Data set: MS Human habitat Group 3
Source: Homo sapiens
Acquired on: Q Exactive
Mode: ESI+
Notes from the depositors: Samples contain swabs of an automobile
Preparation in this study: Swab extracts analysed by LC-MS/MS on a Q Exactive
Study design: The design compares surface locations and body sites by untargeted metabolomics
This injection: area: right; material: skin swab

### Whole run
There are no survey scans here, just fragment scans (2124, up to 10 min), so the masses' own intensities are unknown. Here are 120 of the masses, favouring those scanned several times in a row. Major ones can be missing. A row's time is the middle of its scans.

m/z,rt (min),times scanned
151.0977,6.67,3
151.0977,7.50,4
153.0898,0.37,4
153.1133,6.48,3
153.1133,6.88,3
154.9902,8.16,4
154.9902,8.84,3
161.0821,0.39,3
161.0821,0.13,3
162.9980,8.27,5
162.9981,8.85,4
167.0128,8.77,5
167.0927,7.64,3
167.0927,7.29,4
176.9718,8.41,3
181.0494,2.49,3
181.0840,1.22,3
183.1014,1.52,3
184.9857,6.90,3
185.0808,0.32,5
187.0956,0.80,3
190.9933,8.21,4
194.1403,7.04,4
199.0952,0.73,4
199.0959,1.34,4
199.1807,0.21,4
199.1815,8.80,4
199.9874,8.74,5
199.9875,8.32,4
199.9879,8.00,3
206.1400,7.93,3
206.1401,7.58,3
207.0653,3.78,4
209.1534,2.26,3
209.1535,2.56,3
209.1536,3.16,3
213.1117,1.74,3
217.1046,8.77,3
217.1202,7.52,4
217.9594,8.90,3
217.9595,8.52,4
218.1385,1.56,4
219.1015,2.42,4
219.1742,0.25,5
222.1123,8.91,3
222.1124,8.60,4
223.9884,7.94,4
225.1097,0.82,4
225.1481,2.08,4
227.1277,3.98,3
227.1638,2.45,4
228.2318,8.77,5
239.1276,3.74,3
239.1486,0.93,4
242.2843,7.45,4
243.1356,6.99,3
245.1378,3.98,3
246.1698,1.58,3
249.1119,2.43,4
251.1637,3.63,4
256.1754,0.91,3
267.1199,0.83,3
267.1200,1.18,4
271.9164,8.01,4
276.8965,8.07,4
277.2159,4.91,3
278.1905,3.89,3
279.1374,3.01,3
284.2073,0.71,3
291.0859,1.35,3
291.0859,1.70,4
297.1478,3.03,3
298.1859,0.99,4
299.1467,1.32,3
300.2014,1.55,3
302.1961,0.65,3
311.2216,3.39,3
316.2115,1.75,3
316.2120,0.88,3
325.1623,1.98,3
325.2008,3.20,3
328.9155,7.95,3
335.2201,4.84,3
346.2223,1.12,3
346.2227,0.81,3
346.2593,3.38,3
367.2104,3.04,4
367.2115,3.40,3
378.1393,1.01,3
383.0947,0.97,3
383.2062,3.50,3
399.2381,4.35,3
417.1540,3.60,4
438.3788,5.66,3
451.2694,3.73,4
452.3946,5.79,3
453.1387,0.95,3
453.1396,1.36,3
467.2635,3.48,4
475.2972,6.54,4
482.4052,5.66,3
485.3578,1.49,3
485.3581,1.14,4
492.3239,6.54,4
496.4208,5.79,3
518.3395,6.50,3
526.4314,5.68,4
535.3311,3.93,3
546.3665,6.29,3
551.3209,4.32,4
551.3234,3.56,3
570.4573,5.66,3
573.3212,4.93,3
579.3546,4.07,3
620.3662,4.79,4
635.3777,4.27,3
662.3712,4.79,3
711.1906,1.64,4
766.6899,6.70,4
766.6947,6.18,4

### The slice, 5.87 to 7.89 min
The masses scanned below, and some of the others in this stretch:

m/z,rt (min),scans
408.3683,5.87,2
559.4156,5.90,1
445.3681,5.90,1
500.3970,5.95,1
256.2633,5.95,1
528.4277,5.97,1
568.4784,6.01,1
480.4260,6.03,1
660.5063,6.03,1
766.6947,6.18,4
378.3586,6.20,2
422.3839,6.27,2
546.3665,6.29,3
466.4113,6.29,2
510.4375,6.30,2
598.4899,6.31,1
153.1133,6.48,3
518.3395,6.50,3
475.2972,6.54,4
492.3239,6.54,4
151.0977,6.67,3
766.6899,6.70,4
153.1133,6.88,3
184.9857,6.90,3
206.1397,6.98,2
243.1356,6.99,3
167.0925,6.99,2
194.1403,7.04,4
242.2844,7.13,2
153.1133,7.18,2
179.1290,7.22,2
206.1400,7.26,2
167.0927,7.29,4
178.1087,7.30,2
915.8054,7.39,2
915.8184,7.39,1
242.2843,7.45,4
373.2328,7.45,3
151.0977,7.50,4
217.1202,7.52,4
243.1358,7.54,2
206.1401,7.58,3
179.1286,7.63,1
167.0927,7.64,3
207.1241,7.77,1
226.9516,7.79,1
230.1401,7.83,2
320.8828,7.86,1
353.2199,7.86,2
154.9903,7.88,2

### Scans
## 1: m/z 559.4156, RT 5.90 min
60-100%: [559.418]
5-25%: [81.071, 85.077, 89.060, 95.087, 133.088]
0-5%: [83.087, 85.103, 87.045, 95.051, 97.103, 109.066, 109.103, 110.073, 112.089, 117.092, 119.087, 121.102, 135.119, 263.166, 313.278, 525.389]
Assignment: By mass alone: 89.060 C4H9O2+, 85.077 C4H9N2+. Possible markers: 89.060 (polyethylene glycol unit).

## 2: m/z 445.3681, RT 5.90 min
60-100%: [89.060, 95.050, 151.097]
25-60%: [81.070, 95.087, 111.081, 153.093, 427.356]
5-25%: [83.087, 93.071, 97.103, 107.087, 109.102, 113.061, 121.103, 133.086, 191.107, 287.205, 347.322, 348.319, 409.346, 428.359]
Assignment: C29H49O3+; most likely C29H48O3 as [M+H]+. No structure assigned. Class: Steroids and steroid derivatives.

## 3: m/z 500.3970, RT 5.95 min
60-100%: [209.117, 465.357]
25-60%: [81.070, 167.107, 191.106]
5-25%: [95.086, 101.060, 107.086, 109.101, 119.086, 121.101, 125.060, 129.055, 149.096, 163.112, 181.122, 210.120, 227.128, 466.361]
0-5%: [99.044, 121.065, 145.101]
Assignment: C28H54NO6+; most likely C28H50O6 as [M+NH4]+. No structure assigned.

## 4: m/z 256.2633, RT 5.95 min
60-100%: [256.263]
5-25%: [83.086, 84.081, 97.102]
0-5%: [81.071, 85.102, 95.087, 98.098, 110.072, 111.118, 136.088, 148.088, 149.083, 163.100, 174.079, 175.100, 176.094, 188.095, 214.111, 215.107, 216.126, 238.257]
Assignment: Ion formula C16H34NO+; adduct and structure open.

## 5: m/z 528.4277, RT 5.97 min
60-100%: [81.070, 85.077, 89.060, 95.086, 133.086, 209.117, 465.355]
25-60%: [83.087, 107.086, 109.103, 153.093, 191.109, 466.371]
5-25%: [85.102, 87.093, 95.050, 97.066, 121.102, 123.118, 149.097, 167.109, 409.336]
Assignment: By mass alone: 95.086 C7H11+, 89.060 C4H9O2+, 85.077 C4H9N2+, 81.070 C6H9+. Possible markers: 89.060 (polyethylene glycol unit).

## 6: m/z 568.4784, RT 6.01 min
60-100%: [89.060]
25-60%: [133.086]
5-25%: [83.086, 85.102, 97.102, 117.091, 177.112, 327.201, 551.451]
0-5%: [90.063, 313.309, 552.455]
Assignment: Ion formula C30H66NO8+; adduct and structure open. Class: Organooxygen compounds.

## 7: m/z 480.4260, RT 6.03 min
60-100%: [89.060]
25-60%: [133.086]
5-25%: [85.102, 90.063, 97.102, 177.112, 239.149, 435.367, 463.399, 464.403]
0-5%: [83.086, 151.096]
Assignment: C26H58NO6+; most likely C26H54O6 as [M+NH4]+. No structure assigned. Class: Organooxygen compounds.
Chance of each structure for C26H54O6 [M+NH4]+:
  2-[2-[2-[2-(2-hexadecoxyethoxy)ethoxy]ethoxy]ethoxy]ethanol, CCCCCCCCCCCCCCCCOCCOCCOCCOCCOCCO 0.48
  none of these 0.52

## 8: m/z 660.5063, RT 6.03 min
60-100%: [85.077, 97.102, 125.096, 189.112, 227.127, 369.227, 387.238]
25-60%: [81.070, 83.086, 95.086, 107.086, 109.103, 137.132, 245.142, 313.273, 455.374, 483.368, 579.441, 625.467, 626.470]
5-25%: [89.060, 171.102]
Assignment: By mass alone: 107.086 C8H11+, 97.102 C7H13+, 95.086 C7H11+, 85.077 C4H9N2+, 83.086 C6H11+.

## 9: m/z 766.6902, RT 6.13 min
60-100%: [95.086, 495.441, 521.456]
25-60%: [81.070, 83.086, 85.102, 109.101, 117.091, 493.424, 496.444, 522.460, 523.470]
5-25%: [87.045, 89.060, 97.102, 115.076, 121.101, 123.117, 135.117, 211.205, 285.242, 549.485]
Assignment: Lipid: TG 44:1 (C47H88O6, [M+NH4]+).

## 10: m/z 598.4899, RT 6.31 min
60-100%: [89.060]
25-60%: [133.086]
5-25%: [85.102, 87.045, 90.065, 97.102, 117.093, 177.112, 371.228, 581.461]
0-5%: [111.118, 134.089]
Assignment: Ion formula C31H68NO9+; adduct and structure open. Class: Organooxygen compounds.

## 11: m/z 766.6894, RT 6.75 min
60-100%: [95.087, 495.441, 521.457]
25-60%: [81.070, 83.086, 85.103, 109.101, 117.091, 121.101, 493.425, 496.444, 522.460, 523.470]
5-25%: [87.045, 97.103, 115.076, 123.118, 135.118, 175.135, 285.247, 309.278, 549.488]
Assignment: [M+NH4]+ of TG 44:1, C47H88O6 (rule-based lipid annotation).

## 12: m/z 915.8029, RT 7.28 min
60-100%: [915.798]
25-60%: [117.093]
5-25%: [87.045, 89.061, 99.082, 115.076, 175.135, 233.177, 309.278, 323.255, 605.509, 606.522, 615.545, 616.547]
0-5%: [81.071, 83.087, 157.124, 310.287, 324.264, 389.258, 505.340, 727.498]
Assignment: By mass alone: 115.076 C6H11O2+, 87.045 C4H7O2+.

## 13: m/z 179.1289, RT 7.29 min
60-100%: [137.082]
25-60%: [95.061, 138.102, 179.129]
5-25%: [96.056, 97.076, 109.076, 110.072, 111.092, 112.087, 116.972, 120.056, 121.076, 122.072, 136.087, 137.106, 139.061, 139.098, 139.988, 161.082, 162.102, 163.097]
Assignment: Ion formula C9H15N4+; adduct and structure open.

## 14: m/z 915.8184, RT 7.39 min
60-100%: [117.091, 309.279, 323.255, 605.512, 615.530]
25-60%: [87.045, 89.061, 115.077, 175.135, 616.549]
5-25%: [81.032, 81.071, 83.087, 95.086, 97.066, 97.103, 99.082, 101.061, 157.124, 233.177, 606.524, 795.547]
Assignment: By mass alone: 117.091 C6H13O2+, 87.045 C4H7O2+.

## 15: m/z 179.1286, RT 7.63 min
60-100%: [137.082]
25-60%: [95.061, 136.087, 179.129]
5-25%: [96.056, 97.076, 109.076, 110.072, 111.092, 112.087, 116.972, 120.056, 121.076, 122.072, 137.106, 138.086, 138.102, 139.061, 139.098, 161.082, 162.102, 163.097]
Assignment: Neutral losses: NH3 to 162.102, C3H6 to 137.082. Ion formula C9H15N4+; adduct and structure open. A better scan would help confirm this.

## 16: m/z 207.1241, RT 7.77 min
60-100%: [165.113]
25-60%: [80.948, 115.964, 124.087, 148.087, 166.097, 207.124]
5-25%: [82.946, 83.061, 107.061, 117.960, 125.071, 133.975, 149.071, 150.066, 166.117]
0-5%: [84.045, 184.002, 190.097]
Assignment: Ion formula C10H15N4O+; adduct and structure open.

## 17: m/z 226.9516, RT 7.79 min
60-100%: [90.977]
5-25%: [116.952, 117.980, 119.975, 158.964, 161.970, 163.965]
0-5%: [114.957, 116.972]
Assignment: Reads as salt cluster ion.

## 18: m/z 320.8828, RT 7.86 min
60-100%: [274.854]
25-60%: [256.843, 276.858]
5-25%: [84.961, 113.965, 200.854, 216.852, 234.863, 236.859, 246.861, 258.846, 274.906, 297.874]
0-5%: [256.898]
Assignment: Reads as inorganic or metal-containing ion.

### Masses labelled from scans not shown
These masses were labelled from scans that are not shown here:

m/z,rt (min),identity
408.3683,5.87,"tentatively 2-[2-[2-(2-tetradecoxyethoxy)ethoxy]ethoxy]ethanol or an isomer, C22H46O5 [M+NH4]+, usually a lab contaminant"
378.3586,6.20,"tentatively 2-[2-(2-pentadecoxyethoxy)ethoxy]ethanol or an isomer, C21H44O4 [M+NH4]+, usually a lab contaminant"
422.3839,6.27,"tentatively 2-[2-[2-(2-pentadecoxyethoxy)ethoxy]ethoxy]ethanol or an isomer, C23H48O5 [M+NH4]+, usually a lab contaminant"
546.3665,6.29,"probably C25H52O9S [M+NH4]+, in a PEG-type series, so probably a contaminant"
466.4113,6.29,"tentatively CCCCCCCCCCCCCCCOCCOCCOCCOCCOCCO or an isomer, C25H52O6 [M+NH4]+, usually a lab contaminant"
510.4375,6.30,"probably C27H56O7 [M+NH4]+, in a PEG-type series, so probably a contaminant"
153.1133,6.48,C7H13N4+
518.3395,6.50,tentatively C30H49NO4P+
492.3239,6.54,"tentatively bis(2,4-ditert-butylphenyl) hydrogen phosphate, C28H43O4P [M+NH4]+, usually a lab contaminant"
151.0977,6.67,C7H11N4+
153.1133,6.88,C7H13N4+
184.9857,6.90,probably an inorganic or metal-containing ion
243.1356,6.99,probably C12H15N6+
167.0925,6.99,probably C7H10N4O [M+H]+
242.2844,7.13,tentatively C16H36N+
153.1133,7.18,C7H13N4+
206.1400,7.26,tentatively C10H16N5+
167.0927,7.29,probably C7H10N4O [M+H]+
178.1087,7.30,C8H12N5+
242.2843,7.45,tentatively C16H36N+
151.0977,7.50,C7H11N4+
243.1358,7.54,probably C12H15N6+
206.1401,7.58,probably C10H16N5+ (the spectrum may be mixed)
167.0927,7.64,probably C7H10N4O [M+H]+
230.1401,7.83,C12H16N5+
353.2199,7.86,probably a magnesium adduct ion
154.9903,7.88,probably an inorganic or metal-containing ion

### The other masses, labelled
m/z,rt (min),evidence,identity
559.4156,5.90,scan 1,unassigned
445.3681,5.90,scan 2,probably C29H48O3 [M+H]+
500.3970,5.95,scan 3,probably C28H50O6 [M+NH4]+
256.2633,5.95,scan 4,C16H34NO+
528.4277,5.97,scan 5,unassigned
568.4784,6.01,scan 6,"C30H66NO8+, in a PEG-type series, so probably a contaminant"
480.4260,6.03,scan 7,"probably C26H54O6 [M+NH4]+, in a PEG-type series, so probably a contaminant"
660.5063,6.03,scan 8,unassigned
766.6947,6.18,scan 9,"TG 44:1, C47H88O6 [M+NH4]+"
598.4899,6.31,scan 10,"C31H68NO9+, in a PEG-type series, so probably a contaminant"
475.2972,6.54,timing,"probably [M+H]+ of the molecule that gives 492.3239 (C28H43O4P), usually a lab contaminant"
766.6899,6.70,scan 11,"TG 44:1, C47H88O6 [M+NH4]+"
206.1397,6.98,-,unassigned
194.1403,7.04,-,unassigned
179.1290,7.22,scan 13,C9H15N4+
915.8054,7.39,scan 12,unassigned
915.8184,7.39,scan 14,unassigned
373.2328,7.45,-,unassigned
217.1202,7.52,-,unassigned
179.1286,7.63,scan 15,probably C9H15N4+
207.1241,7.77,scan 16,C10H15N4O+
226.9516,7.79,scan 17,probably a salt cluster ion
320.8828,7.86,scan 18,probably an inorganic or metal-containing ion

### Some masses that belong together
- At 6.54 min, 2 masses probably come from one molecule, tentatively bis(2,4-ditert-butylphenyl) hydrogen phosphate (C28H43O4P), usually a lab contaminant: 492.3239 [M+NH4]+ and 475.2972 [M+H]+.